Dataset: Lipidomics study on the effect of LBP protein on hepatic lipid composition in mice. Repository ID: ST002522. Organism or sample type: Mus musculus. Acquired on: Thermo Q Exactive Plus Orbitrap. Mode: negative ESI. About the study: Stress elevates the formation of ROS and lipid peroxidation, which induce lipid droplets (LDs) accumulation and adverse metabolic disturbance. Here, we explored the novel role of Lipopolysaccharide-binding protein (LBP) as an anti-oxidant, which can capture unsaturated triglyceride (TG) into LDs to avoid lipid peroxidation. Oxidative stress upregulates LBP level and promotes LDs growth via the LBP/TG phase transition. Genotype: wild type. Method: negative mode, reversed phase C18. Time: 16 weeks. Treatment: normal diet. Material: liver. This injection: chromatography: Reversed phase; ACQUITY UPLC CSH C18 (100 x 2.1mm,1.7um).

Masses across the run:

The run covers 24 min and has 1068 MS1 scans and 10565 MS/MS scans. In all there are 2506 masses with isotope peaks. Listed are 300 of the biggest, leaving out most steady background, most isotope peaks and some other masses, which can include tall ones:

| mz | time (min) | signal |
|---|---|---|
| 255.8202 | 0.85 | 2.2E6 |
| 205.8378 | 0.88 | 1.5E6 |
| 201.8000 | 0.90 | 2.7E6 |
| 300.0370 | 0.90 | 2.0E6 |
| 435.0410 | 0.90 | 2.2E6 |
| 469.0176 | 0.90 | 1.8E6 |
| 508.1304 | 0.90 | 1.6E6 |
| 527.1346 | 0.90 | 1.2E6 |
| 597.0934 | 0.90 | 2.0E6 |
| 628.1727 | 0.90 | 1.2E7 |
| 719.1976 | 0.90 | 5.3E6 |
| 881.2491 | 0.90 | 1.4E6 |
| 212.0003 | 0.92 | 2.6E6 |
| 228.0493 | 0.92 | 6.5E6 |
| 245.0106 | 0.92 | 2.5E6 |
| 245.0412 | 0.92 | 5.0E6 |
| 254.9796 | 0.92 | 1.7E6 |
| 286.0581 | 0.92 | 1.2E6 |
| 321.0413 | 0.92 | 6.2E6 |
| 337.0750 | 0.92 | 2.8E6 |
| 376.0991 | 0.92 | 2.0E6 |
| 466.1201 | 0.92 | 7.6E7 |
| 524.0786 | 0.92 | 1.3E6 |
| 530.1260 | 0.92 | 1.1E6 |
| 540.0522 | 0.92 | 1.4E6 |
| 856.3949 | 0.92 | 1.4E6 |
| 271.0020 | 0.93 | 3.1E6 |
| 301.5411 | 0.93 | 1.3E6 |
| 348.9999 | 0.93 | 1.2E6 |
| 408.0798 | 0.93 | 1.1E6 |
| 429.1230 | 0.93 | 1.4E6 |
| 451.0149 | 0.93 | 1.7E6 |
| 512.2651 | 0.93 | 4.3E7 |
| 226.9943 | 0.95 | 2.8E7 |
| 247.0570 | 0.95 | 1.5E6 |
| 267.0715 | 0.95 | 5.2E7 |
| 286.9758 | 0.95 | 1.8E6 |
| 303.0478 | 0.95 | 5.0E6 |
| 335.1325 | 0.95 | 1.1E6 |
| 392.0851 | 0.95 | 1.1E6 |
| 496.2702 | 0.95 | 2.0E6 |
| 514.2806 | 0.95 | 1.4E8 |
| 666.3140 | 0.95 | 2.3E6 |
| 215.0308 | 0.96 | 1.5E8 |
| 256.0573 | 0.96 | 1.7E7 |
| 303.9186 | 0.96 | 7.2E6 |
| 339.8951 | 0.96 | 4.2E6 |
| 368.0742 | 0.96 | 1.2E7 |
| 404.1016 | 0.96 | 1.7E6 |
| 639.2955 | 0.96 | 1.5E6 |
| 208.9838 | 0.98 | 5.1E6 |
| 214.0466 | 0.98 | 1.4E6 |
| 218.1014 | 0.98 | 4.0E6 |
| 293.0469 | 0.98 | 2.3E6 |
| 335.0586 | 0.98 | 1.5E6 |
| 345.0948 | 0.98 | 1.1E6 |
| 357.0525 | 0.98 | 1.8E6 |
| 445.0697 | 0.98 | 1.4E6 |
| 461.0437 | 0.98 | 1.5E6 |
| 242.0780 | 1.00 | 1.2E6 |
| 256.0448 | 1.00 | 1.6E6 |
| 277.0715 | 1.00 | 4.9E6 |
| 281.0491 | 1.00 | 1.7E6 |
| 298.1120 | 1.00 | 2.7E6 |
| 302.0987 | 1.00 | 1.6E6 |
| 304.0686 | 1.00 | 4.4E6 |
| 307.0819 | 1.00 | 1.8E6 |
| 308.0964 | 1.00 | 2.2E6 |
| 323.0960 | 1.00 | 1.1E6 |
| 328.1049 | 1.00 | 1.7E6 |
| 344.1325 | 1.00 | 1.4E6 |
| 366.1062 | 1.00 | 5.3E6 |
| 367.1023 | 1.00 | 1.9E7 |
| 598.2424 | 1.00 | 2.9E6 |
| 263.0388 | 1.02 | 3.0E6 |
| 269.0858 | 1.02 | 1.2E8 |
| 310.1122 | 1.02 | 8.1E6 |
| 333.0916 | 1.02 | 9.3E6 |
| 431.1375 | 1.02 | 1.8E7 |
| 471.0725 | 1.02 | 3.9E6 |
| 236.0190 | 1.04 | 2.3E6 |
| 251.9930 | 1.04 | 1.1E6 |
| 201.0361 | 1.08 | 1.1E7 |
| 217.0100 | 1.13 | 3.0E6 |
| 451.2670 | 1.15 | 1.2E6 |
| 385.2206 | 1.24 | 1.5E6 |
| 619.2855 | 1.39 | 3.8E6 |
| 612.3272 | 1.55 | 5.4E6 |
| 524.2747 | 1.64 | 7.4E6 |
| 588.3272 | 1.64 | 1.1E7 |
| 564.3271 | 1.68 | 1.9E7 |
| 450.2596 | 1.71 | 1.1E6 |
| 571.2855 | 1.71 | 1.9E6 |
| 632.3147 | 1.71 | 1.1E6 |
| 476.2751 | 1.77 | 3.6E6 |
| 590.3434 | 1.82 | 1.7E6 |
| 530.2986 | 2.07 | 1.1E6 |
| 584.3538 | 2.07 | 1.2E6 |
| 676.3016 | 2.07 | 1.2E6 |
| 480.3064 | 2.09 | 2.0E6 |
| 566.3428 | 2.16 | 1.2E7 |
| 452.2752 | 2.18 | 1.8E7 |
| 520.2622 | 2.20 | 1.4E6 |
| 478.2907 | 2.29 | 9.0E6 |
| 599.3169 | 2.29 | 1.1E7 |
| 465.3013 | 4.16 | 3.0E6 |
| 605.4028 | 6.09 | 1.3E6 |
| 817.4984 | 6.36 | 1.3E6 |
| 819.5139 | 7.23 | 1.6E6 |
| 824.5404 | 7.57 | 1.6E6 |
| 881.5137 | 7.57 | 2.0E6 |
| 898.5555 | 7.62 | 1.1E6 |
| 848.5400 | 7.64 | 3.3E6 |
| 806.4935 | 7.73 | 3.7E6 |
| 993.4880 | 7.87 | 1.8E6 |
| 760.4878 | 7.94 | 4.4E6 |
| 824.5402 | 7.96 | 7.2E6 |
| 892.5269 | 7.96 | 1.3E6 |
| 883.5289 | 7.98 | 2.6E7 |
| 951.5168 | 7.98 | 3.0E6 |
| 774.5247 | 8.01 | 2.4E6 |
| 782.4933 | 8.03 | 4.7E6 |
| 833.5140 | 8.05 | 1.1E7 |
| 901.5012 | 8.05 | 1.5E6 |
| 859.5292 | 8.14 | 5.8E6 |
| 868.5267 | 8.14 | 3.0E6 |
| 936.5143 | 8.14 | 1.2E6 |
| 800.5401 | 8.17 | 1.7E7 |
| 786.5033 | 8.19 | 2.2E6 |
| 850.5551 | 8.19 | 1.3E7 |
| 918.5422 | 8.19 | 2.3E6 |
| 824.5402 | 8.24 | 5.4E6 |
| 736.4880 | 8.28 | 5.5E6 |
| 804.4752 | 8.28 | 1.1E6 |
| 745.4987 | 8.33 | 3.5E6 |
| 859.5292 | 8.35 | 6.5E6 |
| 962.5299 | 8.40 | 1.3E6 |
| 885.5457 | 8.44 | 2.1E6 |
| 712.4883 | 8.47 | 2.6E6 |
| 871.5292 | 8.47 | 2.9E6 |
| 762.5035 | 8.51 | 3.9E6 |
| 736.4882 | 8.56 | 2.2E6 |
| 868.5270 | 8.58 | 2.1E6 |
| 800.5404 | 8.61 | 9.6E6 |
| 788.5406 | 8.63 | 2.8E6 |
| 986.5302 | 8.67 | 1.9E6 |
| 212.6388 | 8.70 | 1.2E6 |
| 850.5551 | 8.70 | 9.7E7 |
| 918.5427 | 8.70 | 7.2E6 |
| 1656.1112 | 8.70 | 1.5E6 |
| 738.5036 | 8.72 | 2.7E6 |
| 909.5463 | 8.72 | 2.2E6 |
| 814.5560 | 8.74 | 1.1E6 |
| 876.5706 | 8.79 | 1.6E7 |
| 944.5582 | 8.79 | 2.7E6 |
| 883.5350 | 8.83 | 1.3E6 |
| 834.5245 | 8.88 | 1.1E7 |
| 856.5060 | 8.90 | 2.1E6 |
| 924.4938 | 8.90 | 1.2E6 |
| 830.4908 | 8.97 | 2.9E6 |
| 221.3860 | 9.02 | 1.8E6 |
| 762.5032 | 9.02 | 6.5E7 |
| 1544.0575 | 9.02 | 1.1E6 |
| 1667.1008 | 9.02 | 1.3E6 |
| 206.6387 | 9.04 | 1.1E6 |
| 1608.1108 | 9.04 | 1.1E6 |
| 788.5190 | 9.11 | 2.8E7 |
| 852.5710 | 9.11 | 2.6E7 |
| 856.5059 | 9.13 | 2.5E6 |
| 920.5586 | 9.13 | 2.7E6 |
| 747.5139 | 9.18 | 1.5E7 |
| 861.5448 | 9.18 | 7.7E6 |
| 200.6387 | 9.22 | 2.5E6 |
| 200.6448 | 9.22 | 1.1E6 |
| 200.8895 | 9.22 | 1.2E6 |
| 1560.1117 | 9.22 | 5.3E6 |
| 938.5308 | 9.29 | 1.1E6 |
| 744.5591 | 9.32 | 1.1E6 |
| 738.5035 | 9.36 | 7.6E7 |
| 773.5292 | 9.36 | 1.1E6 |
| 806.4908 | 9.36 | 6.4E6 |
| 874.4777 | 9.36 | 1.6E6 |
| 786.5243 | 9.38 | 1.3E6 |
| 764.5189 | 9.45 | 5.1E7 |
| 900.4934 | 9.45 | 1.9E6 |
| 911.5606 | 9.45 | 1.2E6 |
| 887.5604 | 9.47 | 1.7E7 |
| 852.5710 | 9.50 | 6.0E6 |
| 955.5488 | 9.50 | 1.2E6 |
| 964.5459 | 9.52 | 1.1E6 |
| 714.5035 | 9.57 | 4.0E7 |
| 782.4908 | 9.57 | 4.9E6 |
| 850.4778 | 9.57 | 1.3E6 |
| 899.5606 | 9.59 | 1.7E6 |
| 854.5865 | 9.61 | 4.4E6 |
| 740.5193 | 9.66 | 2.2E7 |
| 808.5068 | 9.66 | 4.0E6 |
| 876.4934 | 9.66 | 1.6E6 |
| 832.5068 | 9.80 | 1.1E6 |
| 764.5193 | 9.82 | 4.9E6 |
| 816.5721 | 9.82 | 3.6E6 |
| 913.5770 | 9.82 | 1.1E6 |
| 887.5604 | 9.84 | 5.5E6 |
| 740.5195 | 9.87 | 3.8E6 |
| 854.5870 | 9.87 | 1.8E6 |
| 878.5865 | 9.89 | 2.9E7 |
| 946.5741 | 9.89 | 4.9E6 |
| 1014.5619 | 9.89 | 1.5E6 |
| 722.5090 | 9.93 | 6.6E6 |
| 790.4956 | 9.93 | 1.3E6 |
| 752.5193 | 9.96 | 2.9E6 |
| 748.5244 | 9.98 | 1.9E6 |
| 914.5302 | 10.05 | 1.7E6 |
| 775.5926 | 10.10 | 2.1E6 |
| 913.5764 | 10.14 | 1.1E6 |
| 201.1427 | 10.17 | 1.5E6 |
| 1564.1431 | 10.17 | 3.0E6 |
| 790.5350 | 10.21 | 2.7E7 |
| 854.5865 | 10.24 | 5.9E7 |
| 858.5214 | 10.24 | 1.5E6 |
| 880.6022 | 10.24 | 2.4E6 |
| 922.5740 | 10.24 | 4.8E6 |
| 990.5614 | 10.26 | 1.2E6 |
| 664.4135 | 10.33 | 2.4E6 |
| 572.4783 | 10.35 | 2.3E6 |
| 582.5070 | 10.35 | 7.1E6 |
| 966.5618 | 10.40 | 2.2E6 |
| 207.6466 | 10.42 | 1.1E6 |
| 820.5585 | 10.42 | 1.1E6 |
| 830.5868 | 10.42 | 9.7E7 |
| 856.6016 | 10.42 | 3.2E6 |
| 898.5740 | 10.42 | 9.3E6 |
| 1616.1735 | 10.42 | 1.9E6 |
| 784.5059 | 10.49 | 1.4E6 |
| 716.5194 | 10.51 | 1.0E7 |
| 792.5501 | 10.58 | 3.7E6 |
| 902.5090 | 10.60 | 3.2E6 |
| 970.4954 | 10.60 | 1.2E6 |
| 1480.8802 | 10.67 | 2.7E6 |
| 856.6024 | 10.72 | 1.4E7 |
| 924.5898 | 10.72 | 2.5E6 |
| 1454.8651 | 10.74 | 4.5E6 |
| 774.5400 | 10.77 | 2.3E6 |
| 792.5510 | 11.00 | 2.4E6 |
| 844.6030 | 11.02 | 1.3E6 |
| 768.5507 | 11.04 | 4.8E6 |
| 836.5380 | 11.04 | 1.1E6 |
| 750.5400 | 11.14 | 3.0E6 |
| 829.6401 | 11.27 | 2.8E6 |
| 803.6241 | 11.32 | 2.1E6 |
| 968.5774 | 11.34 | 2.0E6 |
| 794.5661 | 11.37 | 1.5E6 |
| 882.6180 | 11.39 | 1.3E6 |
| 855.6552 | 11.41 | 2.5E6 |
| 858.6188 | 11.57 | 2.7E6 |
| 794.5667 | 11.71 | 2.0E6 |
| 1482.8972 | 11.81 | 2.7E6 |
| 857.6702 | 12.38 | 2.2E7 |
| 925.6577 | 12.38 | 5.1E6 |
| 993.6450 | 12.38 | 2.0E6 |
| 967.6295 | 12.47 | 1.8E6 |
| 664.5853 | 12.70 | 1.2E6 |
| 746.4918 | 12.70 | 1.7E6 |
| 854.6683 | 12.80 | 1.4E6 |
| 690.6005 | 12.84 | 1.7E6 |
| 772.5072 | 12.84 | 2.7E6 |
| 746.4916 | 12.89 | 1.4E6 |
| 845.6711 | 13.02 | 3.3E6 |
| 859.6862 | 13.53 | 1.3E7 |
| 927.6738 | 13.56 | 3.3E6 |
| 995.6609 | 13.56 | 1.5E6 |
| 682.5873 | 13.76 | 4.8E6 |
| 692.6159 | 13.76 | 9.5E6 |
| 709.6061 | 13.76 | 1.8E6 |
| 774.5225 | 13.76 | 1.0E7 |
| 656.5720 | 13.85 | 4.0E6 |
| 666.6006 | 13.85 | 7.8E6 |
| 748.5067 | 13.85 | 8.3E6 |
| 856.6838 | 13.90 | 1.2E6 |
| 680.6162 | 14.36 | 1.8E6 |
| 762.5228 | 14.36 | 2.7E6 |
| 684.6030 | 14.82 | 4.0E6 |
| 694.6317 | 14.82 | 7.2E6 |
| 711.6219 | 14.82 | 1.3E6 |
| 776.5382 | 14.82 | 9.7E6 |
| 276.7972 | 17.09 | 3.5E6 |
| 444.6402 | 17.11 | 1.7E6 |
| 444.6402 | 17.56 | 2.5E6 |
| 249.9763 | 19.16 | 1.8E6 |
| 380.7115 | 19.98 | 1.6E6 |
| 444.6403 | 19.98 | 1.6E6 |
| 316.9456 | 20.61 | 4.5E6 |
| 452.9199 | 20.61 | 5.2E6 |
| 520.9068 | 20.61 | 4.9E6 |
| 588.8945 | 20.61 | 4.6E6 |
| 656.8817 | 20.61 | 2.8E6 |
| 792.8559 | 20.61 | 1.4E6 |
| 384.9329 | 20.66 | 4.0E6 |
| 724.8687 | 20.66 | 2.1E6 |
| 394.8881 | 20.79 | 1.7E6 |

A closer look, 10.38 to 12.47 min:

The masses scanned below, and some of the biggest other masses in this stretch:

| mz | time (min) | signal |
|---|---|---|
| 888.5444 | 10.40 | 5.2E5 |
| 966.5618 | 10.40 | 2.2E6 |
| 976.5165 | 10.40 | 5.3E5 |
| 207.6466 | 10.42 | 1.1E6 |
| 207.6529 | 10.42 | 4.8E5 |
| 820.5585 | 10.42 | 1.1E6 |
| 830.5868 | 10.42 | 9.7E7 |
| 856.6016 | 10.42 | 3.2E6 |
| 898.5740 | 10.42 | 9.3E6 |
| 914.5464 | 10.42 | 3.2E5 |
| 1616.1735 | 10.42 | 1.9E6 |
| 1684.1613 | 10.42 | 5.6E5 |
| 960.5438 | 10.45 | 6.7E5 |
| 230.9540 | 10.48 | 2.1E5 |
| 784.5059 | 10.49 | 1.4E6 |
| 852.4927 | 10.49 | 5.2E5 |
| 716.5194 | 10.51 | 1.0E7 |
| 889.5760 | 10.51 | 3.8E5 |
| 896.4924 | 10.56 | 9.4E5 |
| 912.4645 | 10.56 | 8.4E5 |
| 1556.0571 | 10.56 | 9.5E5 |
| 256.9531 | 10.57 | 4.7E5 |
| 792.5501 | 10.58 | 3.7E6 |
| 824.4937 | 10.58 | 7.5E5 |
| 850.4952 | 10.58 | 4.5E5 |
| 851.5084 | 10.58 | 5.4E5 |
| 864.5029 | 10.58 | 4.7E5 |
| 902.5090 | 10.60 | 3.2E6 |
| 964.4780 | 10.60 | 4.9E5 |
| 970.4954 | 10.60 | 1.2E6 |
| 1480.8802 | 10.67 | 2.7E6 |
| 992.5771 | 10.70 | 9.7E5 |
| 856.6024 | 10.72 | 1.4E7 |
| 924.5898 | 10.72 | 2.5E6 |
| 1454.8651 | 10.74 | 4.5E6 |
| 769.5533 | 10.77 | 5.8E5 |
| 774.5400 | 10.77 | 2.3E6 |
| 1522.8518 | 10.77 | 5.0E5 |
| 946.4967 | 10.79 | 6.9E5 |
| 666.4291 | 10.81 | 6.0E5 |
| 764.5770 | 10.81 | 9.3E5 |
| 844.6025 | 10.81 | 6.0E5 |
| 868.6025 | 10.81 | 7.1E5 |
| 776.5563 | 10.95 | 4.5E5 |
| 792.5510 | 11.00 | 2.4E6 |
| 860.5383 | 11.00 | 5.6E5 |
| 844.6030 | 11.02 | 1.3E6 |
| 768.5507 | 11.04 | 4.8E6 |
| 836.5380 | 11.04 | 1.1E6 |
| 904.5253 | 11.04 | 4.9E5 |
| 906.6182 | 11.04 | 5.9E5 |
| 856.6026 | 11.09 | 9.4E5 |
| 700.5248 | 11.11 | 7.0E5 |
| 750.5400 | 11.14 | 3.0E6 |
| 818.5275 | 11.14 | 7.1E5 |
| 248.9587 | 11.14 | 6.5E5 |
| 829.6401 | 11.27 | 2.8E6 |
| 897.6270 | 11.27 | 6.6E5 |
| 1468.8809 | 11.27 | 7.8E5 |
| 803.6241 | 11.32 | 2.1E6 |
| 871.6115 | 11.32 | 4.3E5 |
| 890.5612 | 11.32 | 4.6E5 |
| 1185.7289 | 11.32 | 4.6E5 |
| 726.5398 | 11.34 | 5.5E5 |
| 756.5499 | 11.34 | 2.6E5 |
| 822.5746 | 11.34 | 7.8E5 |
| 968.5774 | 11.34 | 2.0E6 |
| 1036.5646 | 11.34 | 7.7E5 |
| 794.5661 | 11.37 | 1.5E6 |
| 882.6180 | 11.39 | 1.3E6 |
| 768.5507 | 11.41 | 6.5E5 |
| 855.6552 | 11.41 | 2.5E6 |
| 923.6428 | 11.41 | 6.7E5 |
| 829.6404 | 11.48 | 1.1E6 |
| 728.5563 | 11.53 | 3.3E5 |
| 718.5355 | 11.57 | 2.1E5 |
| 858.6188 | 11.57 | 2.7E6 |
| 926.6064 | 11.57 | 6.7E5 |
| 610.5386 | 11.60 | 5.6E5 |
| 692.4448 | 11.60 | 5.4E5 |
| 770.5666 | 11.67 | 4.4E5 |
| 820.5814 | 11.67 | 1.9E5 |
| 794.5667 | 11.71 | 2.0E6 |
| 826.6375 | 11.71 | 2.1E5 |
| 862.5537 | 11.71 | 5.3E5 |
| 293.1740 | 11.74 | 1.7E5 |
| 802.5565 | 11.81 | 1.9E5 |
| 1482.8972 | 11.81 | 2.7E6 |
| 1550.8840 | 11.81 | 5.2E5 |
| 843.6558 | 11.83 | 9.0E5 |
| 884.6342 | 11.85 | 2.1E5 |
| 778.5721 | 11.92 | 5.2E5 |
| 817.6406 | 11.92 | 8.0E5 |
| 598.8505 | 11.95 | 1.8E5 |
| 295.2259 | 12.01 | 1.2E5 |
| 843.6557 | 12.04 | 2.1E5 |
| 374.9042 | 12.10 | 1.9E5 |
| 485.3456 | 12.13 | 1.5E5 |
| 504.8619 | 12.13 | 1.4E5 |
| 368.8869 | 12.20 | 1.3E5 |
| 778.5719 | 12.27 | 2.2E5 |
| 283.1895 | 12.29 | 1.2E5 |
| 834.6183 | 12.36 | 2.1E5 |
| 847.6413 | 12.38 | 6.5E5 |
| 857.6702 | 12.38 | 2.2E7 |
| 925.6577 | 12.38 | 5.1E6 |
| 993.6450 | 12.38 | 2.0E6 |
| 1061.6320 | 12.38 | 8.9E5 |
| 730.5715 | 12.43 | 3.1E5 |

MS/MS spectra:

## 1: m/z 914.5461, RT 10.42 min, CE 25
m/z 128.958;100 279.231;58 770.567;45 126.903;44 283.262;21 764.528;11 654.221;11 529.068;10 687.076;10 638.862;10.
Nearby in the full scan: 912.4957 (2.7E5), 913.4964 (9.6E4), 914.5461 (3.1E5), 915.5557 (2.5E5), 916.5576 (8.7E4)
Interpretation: Tentative composition C49H80F3NO9P-. Another ion of the same compound would help confirm this. Much of the strong signal is not assigned to this ion.

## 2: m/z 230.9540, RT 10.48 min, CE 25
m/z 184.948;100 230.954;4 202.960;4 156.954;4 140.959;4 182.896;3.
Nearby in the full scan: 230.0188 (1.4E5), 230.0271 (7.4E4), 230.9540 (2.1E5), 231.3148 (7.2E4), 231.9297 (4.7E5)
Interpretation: Likely inorganic or metal-containing ion.

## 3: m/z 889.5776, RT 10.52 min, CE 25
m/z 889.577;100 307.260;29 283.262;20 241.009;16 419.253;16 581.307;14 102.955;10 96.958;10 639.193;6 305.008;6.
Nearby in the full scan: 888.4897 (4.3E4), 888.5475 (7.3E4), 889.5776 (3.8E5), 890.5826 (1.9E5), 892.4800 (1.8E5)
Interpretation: phosphatidylinositol; PI 18:0_20:2; C47H87O13P; [M-H]-. Chain lengths come from the fragments; sn-positions and double-bond positions are open.
Peaks: 889.577: precursor; 581.307: C27H50O11P-; 419.253: C21H40O6P-; 283.262: C18H35O2-; 241.009: C6H10O8P-

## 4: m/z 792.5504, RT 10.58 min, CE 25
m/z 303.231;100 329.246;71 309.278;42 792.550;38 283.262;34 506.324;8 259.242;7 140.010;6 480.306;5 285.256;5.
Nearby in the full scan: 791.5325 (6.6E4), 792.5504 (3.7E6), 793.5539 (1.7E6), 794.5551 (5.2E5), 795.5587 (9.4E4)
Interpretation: Level 3: PE 40:5 | C45H80NO8P | [M-H]-.
Peaks: 792.550: precursor; 480.306: C23H47NO7P-; 329.246: C22H33O2-; 309.278: C20H37O2-; 303.231: C20H31O2-; 285.256: C21H33-; 283.262: C18H35O2-; 259.242: C19H31-; 140.010: C2H7NO4P-

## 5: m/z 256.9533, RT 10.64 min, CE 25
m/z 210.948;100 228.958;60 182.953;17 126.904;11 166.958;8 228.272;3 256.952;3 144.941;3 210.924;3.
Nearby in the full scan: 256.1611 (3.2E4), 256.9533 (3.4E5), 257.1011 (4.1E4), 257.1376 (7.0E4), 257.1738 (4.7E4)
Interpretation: Likely inorganic or metal-containing ion.

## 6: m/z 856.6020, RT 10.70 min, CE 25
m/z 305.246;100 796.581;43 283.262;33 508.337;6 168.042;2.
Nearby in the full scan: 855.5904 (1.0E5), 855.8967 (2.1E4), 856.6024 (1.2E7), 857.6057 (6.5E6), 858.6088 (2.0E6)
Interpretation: The fragments point to phosphatidylcholine: PC 18:0_20:3, C46H86NO8P, [M+HCOO]-.
Peaks: 796.581: C45H83NO8P- loss of C2H4O2; 508.337: C25H51NO7P-; 305.246: C20H33O2-; 283.262: C18H35O2-

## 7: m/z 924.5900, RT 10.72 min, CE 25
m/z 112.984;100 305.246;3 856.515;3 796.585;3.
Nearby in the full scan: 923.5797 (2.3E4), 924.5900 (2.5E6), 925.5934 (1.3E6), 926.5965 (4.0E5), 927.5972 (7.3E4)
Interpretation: Elutes with scan 6, and together they fit one molecule, C46H86NO8P, as [M+HCOO]- there and [M+HCOO+HCOONa]- here. The ion is then C48H88NNaO12P-.
Peaks: 112.984: C2H2NaO4-

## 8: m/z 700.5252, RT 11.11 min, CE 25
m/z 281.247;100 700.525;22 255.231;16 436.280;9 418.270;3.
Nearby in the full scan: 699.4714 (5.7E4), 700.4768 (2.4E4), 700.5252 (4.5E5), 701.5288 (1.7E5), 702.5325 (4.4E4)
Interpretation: The ion is C39H75NO7P-. Class: Glycerophospholipids.
Peaks: 700.525: precursor; 436.280: C21H43NO6P-; 281.247: C18H33O2-; 255.231: C16H31O2-

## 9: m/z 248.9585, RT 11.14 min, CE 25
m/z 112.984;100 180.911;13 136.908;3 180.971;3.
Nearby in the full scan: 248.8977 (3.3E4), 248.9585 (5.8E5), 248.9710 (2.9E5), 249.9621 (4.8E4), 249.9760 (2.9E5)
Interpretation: Tentative composition C10H2O6P-. May be an in-source fragment.

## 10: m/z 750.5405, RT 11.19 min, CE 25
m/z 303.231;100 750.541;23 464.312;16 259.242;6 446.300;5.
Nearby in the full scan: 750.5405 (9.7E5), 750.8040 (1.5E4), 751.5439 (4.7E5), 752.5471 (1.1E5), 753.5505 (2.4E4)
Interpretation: The ion is C43H77NO7P-. Class: Glycerophospholipids.
Peaks: 750.541: precursor; 464.312: C23H47NO6P-; 446.300: C23H45NO5P-; 303.231: C20H31O2-; 259.242: C19H31-

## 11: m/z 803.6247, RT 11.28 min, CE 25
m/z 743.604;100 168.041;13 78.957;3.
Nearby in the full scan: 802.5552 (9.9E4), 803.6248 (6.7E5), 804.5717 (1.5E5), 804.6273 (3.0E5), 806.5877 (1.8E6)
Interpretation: [M+HCOO]- of SM 38:1;O2, C43H87N2O6P (rule-based lipid annotation).
Peaks: 168.041: C4H11NO4P-

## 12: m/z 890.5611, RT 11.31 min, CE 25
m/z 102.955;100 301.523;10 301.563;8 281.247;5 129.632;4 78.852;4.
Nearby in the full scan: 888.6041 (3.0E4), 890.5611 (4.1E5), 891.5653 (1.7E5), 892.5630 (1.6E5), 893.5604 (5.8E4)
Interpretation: Tentative composition C47H86ClNO10P-. Another ion of the same compound would help confirm this. Much of the strong signal is not assigned to this ion.

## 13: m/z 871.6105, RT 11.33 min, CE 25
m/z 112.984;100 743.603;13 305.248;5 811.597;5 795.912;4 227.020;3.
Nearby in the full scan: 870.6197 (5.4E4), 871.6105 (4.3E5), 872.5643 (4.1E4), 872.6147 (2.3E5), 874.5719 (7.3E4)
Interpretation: Appears at about the same time as scan 11, and together they fit one molecule, C43H87N2O6P, as [M+HCOO]- there and [M+HCOO+HCOONa]- here. The ion is then C45H89N2NaO10P-.
Peaks: 743.603: C42H84N2O6P-; 112.984: C2H2NaO4-

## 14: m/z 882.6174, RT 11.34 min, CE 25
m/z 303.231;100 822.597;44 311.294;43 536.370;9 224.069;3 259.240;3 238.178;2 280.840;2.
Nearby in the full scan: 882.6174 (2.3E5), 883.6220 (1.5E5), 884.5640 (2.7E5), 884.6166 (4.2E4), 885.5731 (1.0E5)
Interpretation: Level 3: PC 20:0_20:4 | C48H88NO8P | [M+HCOO]-.
Peaks: 822.597: C47H85NO8P- loss of C2H4O2; 536.370: C27H55NO7P-; 311.294: C20H39O2-; 303.231: C20H31O2-

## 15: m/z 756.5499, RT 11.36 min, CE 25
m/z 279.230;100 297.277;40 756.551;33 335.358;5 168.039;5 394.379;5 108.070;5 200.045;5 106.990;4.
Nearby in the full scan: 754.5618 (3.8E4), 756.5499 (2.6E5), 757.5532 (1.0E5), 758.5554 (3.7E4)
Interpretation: Tentative composition C42H79NO8P-.
Peaks: 756.551: precursor; 297.277: C19H37O2-; 279.230: C18H31O2-

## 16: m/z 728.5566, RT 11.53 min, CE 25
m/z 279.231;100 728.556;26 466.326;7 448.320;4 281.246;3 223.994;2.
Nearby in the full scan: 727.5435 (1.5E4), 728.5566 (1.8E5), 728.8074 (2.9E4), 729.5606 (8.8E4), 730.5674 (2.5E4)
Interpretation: C41H79NO7P-; most likely C41H80NO7P as [M-H]-. No structure assigned. Class: Glycerophospholipids.
Peaks: 728.556: precursor; 466.326: C23H49NO6P-; 279.231: C18H31O2-

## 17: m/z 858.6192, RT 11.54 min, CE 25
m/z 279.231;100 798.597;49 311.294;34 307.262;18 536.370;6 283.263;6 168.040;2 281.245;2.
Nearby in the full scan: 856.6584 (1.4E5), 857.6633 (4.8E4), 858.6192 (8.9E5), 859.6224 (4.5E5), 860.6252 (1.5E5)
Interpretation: phosphatidylcholine; PC 18:2_20:0; C46H88NO8P; [M+HCOO]-.
Peaks: 798.597: C45H85NO8P- loss of C2H4O2; 536.370: C27H55NO7P-; 311.294: C20H39O2-; 307.262: C20H35O2-; 283.263: C18H35O2-; 279.231: C18H31O2-

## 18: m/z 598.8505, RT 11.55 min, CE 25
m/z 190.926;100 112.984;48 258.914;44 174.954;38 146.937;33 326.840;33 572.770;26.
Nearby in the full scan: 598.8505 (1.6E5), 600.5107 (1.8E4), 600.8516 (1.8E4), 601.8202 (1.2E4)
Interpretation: Likely inorganic or metal-containing ion.

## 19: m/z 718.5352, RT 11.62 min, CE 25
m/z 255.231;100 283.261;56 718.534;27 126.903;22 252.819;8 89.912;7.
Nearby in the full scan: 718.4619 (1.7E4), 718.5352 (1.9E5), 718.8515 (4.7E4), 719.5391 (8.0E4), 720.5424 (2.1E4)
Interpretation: Lipid PE 34:0 (C39H78NO8P, [M-H]-); chains and positions are not fixed.
Peaks: 718.534: precursor; 283.261: C18H35O2-; 255.231: C16H31O2-

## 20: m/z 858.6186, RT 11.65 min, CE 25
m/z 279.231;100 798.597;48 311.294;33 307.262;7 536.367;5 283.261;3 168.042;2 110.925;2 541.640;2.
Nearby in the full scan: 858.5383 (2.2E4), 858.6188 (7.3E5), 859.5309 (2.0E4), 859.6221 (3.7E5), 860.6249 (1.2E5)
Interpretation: phosphatidylcholine; PC 18:2_20:0; C46H88NO8P; [M+HCOO]-.
Peaks: 798.597: C45H85NO8P- loss of C2H4O2; 536.367: C27H55NO7P-; 311.294: C20H39O2-; 307.262: C20H35O2-; 279.231: C18H31O2-

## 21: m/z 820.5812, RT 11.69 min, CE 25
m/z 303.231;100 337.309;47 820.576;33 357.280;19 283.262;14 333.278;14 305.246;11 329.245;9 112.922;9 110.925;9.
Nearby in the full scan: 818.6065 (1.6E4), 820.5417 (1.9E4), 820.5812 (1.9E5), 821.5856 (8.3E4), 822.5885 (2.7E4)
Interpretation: Lipid PE 42:5 (C47H84NO8P, [M-H]-); chains and positions are not fixed.
Peaks: 820.576: precursor; 337.309: C22H41O2-; 333.278: C22H37O2-; 305.246: C20H33O2-; 303.231: C20H31O2-; 283.262: C18H35O2-

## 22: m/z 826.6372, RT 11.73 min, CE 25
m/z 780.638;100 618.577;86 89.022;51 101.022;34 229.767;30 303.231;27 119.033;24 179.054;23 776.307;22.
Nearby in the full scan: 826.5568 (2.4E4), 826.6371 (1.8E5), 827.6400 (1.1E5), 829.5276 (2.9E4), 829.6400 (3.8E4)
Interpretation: The ion is C47H88NO10-.

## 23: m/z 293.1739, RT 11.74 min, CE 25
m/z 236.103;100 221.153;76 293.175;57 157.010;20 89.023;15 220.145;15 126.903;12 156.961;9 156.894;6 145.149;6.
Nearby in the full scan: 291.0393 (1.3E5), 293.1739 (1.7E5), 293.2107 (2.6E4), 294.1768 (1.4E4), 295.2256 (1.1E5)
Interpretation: C17H25O4-; most likely C17H26O4 as [M-H]-. No structure assigned.
Candidates for C17H26O4 [M-H]-, with the chance of each: CC(C)(C)C1=CC(O)(CCC(=O)O)C=C(C(C)(C)C)C1=O: 0.35; CCOC(=O)C1=CC(O)(C(C)(C)C)C(=O)C(C(C)(C)C)=C1: 0.04; (3,5-ditert-butyl-4-hydroxyphenyl) 3-hydroxypropanoate, CC(C)(C)c1cc(OC(=O)CCO)cc(C(C)(C)C)c1O: 0.04; something else: 0.57
Peaks: 293.175: precursor; 236.103: C13H16O4-•; 221.153: C14H21O2- loss of C3H4O2; 220.145: C14H20O2-•

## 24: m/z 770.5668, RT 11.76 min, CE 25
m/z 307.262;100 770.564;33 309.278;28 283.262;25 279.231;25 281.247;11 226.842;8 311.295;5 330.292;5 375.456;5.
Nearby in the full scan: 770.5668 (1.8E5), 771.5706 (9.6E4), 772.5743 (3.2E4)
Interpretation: C43H81NO8P-; most likely C43H82NO8P as [M-H]-. No structure assigned. Class: Glycerophospholipids.
Peaks: 770.564: precursor; 309.278: C20H37O2-; 307.262: C20H35O2-; 283.262: C18H35O2-; 281.247: C18H33O2-; 279.231: C18H31O2-

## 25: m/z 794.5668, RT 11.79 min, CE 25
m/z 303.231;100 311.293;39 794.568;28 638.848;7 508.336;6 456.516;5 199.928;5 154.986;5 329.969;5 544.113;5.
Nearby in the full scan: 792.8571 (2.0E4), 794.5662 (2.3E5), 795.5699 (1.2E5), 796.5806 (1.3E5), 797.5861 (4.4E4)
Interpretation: C45H81NO8P-; most likely C45H82NO8P as [M-H]-. No structure assigned. Class: Glycerophospholipids.
Peaks: 794.568: precursor; 508.336: C25H51NO7P-; 311.293: C20H39O2-; 303.231: C20H31O2-

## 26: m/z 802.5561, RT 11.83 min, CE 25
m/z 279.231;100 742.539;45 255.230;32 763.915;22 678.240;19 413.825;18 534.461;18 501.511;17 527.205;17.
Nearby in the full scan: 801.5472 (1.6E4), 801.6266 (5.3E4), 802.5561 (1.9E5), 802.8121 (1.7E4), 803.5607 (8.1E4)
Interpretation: Likely the lipid PC 34:2 (C42H80NO8P, [M+HCOO]-).
Peaks: 534.461: C30H65NO4P-; 279.231: C18H31O2-; 255.230: C16H31O2-

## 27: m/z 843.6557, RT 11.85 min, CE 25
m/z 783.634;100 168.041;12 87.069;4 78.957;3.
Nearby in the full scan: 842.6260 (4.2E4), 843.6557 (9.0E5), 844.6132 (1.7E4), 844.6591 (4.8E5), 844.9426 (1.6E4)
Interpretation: Lipid: SM 41:2;O2 (C46H91N2O6P, [M+HCOO]-).
Peaks: 783.634: C45H88N2O6P- loss of C2H4O2; 168.041: C4H11NO4P-

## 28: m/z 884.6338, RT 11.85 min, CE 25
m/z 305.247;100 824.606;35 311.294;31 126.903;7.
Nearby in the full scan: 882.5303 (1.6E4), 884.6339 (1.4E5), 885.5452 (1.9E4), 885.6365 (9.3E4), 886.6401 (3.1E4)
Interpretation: C49H91NO10P-; most likely C48H90NO8P as [M+HCOO]-. No structure assigned. Class: Glycerophospholipids.
Peaks: 305.247: C20H33O2-

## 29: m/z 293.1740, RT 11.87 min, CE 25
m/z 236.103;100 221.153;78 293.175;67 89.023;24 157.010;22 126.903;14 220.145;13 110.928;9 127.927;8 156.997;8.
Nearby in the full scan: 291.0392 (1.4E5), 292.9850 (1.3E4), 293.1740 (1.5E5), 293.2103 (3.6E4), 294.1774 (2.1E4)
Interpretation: C17H25O4-; most likely C17H26O4 as [M-H]-. No structure assigned.
Peaks: 293.175: precursor; 236.103: C13H16O4-•; 221.153: C14H21O2- loss of C3H4O2; 220.145: C14H20O2-•

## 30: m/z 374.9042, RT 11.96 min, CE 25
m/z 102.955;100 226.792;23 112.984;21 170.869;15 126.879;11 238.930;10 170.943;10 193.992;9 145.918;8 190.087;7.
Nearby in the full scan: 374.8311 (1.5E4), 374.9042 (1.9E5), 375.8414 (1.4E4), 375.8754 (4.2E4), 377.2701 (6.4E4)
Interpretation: Likely salt cluster ion: C5H5O10ClNa5-. A better scan would help confirm this.

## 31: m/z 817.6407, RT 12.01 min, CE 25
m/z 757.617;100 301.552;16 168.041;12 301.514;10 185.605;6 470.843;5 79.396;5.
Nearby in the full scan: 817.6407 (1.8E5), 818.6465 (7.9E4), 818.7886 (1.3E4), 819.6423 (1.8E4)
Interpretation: Likely the lipid PE-Cer 41:1;O2 (C43H87N2O6P, [M+CH3COO]-).
Peaks: 757.617: C43H86N2O6P- loss of C2H4O2; 168.041: C4H11NO4P-

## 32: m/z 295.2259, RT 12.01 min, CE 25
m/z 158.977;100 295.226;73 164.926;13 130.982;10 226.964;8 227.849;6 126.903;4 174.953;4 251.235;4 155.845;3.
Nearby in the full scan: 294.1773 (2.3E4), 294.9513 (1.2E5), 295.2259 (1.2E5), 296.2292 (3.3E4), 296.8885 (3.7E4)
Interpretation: Likely inorganic or metal-containing ion. The spectrum may be mixed.

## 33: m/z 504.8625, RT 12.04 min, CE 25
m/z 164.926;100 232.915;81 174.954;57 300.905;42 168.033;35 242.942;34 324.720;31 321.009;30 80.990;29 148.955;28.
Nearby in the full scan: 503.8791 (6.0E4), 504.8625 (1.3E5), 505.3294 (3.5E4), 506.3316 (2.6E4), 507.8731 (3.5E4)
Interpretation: Likely inorganic or metal-containing ion.

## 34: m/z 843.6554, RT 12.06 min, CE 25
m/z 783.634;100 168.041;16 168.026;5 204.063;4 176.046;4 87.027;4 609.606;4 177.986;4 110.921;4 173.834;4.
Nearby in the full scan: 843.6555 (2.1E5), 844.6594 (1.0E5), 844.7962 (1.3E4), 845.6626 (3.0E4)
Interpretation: sphingomyelin; SM 41:2;O2; C46H91N2O6P; [M+HCOO]-.
Peaks: 783.634: C45H88N2O6P- loss of C2H4O2; 204.063: C4H15NO6P-; 168.041: C4H11NO4P-

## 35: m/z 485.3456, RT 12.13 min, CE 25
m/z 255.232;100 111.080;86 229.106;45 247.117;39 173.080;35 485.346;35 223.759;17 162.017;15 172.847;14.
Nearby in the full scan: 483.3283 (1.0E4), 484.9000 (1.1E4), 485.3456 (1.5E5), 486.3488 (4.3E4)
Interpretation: The ion is C27H49O7-. Class: Glycerolipids.
Peaks: 485.346: precursor; 255.232: C16H31O2-; 247.117: C11H19O6-; 229.106: C11H17O5-; 173.080: C8H13O4-; 111.080: C7H11O-

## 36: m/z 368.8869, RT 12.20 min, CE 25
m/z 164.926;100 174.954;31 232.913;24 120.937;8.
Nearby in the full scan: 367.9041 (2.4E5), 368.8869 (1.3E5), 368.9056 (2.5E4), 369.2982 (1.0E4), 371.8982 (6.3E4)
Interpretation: Likely inorganic or metal-containing ion.

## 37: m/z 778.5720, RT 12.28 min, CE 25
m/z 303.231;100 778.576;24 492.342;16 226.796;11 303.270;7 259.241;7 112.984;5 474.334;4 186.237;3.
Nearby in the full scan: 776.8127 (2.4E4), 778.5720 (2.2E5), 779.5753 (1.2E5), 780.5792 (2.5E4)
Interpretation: C45H81NO7P-; most likely C45H82NO7P as [M-H]-. No structure assigned. Class: Glycerophospholipids.
Peaks: 778.576: precursor; 492.342: C25H51NO6P-; 303.231: C20H31O2-; 259.241: C19H31-

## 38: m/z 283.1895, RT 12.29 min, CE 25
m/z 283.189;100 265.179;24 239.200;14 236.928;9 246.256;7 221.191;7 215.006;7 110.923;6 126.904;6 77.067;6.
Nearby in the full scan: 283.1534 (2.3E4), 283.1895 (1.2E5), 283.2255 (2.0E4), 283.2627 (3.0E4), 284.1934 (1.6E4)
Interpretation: Tentative composition C16H27O4-. A better scan would help confirm this.

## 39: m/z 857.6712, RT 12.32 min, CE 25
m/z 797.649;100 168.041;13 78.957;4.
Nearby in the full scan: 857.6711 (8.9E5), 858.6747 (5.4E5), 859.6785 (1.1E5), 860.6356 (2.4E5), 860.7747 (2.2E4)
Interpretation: Lipid SM 42:2;O2 (C47H93N2O6P, [M+HCOO]-); chains and positions are not fixed.
Peaks: 797.649: C46H90N2O6P- loss of C2H4O2; 168.041: C4H11NO4P-

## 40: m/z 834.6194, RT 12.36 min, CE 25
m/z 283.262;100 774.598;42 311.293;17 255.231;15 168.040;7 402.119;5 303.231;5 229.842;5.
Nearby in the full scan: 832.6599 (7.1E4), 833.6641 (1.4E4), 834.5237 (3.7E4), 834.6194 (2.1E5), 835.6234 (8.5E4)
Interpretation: The fragments point to phosphatidylcholine: PC 18:0_18:0, C44H88NO8P, [M+HCOO]-.
Peaks: 774.598: C43H85NO8P- loss of C2H4O2; 311.293: C20H39O2-; 303.231: C20H31O2-; 283.262: C18H35O2-; 255.231: C16H31O2-

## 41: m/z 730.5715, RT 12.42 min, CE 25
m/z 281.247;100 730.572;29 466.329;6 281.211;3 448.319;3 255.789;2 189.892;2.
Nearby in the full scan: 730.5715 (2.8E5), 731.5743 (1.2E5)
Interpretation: C41H81NO7P-; most likely C41H82NO7P as [M-H]-. No structure assigned. Class: Glycerophospholipids.
Peaks: 730.572: precursor; 281.247: C18H33O2-

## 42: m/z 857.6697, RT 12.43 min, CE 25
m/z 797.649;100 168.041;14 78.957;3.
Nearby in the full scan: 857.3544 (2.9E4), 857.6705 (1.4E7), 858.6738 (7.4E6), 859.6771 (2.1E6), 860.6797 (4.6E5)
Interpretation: Lipid SM 42:2;O2 (C47H93N2O6P, [M+HCOO]-); chains and positions are not fixed.
Peaks: 797.649: C46H90N2O6P- loss of C2H4O2; 168.041: C4H11NO4P-

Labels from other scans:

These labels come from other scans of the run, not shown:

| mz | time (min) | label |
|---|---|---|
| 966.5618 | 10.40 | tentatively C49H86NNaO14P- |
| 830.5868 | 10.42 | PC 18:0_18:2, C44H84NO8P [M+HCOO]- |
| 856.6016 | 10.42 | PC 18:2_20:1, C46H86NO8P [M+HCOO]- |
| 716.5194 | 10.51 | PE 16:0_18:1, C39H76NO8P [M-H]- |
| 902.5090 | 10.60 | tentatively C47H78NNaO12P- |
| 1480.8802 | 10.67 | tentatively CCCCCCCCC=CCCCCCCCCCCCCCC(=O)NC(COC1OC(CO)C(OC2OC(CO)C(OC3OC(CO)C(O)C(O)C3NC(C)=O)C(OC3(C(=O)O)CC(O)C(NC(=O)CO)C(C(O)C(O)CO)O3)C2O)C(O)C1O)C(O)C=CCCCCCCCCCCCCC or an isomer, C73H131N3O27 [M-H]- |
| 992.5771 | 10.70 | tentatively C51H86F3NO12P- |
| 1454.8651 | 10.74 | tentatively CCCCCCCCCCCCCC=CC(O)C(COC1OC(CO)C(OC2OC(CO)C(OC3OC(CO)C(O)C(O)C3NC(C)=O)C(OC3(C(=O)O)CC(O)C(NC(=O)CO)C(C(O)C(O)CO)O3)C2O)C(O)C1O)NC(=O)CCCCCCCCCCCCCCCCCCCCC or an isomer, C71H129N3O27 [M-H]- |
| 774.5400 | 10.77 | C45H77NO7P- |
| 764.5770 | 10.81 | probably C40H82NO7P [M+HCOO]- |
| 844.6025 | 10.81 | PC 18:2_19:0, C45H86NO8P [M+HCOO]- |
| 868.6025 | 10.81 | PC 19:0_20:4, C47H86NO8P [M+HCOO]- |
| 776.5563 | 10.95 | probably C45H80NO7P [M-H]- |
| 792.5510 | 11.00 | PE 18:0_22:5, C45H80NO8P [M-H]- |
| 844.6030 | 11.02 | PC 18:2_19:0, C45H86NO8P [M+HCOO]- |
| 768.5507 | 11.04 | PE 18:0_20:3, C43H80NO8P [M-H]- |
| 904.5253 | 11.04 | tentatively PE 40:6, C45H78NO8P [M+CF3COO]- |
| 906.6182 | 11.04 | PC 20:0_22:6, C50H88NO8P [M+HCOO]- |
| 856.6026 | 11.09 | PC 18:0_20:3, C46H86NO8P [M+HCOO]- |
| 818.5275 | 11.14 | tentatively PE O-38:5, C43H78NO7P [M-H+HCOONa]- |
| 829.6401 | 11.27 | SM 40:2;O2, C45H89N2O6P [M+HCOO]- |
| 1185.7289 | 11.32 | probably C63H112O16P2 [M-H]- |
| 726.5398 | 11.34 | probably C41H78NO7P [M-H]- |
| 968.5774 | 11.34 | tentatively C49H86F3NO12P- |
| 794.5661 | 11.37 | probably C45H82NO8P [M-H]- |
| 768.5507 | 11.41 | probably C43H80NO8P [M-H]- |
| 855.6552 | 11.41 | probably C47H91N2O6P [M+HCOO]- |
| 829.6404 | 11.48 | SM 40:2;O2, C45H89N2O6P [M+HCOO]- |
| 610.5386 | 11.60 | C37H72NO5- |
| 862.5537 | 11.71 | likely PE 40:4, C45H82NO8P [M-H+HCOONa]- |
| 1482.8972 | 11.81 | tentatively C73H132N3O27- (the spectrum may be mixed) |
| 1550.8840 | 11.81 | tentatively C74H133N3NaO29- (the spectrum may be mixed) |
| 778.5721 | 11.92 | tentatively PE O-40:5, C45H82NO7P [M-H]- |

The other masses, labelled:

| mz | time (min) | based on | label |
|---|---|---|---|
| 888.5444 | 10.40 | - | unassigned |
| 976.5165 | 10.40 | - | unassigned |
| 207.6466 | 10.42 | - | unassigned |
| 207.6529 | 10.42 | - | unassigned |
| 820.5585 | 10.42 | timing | probably [M+Cl]- of the molecule that gives 830.5868 (PC 18:0_18:2) |
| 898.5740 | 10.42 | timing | probably [M+HCOO+HCOONa]- of the molecule that gives 830.5868 (PC 18:0_18:2) |
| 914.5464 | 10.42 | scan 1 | tentatively C49H80F3NO9P- (the spectrum may be mixed) |
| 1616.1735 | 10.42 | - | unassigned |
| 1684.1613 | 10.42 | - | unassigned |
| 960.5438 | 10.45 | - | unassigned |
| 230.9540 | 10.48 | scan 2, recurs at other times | probably an inorganic or metal-containing ion (perhaps background, or a peak's tail) |
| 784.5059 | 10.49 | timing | probably [M-H+HCOONa]- of the molecule that gives 716.5194 (PE 16:0_18:1) |
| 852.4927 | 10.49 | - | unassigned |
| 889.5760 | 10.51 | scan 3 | PI 18:0_20:2, C47H87O13P [M-H]- |
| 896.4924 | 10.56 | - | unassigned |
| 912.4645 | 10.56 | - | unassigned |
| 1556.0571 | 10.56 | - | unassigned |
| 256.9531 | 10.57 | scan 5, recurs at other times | probably an inorganic or metal-containing ion (perhaps background, or a peak's tail) |
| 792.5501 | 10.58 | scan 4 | PE 40:5, C45H80NO8P [M-H]- |
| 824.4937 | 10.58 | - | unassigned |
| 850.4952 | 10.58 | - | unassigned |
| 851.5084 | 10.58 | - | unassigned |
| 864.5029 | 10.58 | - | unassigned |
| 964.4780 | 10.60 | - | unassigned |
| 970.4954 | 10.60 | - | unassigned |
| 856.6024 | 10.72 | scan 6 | PC 18:0_20:3, C46H86NO8P [M+HCOO]- |
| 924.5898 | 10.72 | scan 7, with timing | probably [M+HCOO+HCOONa]- of the molecule that gives 856.6024 (PC 18:0_20:3) |
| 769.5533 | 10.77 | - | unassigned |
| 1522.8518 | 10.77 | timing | probably [M-H+HCOONa]- of the molecule that gives 1454.8651 (C71H129N3O27) |
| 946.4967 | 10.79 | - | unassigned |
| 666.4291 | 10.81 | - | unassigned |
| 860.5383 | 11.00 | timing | probably [M-H+HCOONa]- of the molecule that gives 792.5510 (PE 18:0_22:5) |
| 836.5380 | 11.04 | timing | probably [M-H+HCOONa]- of the molecule that gives 768.5507 (PE 18:0_20:3) |
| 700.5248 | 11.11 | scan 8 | C39H75NO7P- |
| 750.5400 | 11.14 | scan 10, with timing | probably [M-H]- of the molecule that gives 818.5275 (tentatively PE O-38:5) |
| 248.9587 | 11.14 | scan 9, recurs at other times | tentatively C10H2O6P- (perhaps background, or a peak's tail) |
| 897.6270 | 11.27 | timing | probably [M+HCOO+HCOONa]- of the molecule that gives 829.6401 (SM 40:2;O2) |
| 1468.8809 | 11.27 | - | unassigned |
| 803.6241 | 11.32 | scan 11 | SM 38:1;O2, C43H87N2O6P [M+HCOO]- |
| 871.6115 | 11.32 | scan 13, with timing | probably [M+HCOO+HCOONa]- of the molecule that gives 803.6241 (SM 38:1;O2) |
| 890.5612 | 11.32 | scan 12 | tentatively C47H86ClNO10P- (the spectrum may be mixed) |
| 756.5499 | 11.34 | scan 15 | tentatively C42H79NO8P- |
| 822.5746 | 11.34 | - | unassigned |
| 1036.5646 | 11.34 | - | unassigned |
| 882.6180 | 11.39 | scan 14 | PC 20:0_20:4, C48H88NO8P [M+HCOO]- |
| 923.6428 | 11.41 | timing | probably [M+HCOO+HCOONa]- of the molecule that gives 855.6552 (C47H91N2O6P) |
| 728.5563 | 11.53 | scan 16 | probably C41H80NO7P [M-H]- |
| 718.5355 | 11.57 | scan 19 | PE 34:0, C39H78NO8P [M-H]- |
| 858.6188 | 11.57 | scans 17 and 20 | PC 18:2_20:0, C46H88NO8P [M+HCOO]- |
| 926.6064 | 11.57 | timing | probably [M+HCOO+HCOONa]- of the molecule that gives 858.6188 (PC 18:2_20:0) |
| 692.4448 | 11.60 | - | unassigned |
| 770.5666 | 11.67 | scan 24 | probably C43H82NO8P [M-H]- |
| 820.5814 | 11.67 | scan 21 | PE 42:5, C47H84NO8P [M-H]- |
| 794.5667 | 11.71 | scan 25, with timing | probably [M-H]- of the molecule that gives 862.5537 (likely PE 40:4) |
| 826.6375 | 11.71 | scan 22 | probably C47H88NO10- |
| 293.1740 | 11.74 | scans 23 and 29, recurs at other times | probably C17H26O4 [M-H]- (perhaps background, or a peak's tail) |
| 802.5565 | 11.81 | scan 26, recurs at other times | likely PC 34:2, C42H80NO8P [M+HCOO]- (perhaps background, or a peak's tail) |
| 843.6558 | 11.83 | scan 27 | SM 41:2;O2, C46H91N2O6P [M+HCOO]- |
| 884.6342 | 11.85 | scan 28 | probably C48H90NO8P [M+HCOO]- |
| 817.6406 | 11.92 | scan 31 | likely PE-Cer 41:1;O2, C43H87N2O6P [M+CH3COO]- |
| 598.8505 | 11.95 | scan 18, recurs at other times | probably an inorganic or metal-containing ion (perhaps background, or a peak's tail) |
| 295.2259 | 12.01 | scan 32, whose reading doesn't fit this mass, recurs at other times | unassigned (perhaps background, or a peak's tail) |
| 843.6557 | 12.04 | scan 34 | SM 41:2;O2, C46H91N2O6P [M+HCOO]- |
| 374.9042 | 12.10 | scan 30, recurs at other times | probably a salt cluster ion (perhaps background, or a peak's tail) |
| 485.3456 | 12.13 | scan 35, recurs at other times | C27H49O7- (perhaps background, or a peak's tail) |
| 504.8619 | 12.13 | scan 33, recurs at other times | probably an inorganic or metal-containing ion (perhaps background, or a peak's tail) |
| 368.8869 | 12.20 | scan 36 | probably an inorganic or metal-containing ion |
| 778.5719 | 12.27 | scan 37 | probably C45H82NO7P [M-H]- |
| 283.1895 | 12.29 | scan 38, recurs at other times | tentatively C16H27O4- (perhaps background, or a peak's tail) |
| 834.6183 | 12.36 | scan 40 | PC 18:0_18:0, C44H88NO8P [M+HCOO]- |
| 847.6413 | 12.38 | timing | probably [M+Cl]- of the molecule that gives 857.6702 (SM 42:2;O2) |
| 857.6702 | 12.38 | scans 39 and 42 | SM 42:2;O2, C47H93N2O6P [M+HCOO]- |
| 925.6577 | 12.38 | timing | probably [M+HCOO+HCOONa]- of the molecule that gives 857.6702 (SM 42:2;O2) |
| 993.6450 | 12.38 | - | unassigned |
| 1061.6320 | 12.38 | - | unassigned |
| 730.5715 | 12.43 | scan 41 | probably C41H82NO7P [M-H]- |

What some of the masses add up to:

- At 10.42 min, 3 masses probably come from one molecule, PC 18:0_18:2 (C44H84NO8P): 830.5868 [M+HCOO]-, 820.5585 [M+Cl]- and 898.5740 [M+HCOO+HCOONa]-.
- At 10.51 min, 2 masses probably come from one molecule, PE 16:0_18:1 (C39H76NO8P): 716.5194 [M-H]- and 784.5059 [M-H+HCOONa]-.
- At 10.72 min, 2 masses probably come from one molecule, PC 18:0_20:3 (C46H86NO8P): 856.6024 [M+HCOO]- and 924.5898 [M+HCOO+HCOONa]-.
- At 10.74 min, 2 masses probably come from one molecule, tentatively CCCCCCCCCCCCCC=CC(O)C(COC1OC(CO)C(OC2OC(CO)C(OC3OC(CO)C(O)C(O)C3NC(C)=O)C(OC3(C(=O)O)CC(O)C(NC(=O)CO)C(C(O)C(O)CO)O3)C2O)C(O)C1O)NC(=O)CCCCCCCCCCCCCCCCCCCCC or an isomer (C71H129N3O27): 1454.8651 [M-H]- and 1522.8518 [M-H+HCOONa]-.
- At 11.00 min, 2 masses probably come from one molecule, PE 18:0_22:5 (C45H80NO8P): 792.5510 [M-H]- and 860.5383 [M-H+HCOONa]-.
- At 11.04 min, 2 masses probably come from one molecule, PE 18:0_20:3 (C43H80NO8P): 768.5507 [M-H]- and 836.5380 [M-H+HCOONa]-.
- At 11.14 min, 2 masses probably come from one molecule, tentatively PE O-38:5 (C43H78NO7P): 818.5275 [M-H+HCOONa]- and 750.5400 [M-H]-.
- At 11.27 min, 2 masses probably come from one molecule, SM 40:2;O2 (C45H89N2O6P): 829.6401 [M+HCOO]- and 897.6270 [M+HCOO+HCOONa]-.
- At 11.32 min, 2 masses probably come from one molecule, SM 38:1;O2 (C43H87N2O6P): 803.6241 [M+HCOO]- and 871.6115 [M+HCOO+HCOONa]-.
- At 11.41 min, 2 masses probably come from one molecule, C47H91N2O6P: 855.6552 [M+HCOO]- and 923.6428 [M+HCOO+HCOONa]-.
- At 11.57 min, 2 masses probably come from one molecule, PC 18:2_20:0 (C46H88NO8P): 858.6188 [M+HCOO]- and 926.6064 [M+HCOO+HCOONa]-.
- At 11.71 min, 2 masses probably come from one molecule, likely PE 40:4 (C45H82NO8P): 862.5537 [M-H+HCOONa]- and 794.5667 [M-H]-.
- At 12.38 min, 3 masses probably come from one molecule, SM 42:2;O2 (C47H93N2O6P): 857.6702 [M+HCOO]-, 847.6413 [M+Cl]- and 925.6577 [M+HCOO+HCOONa]-.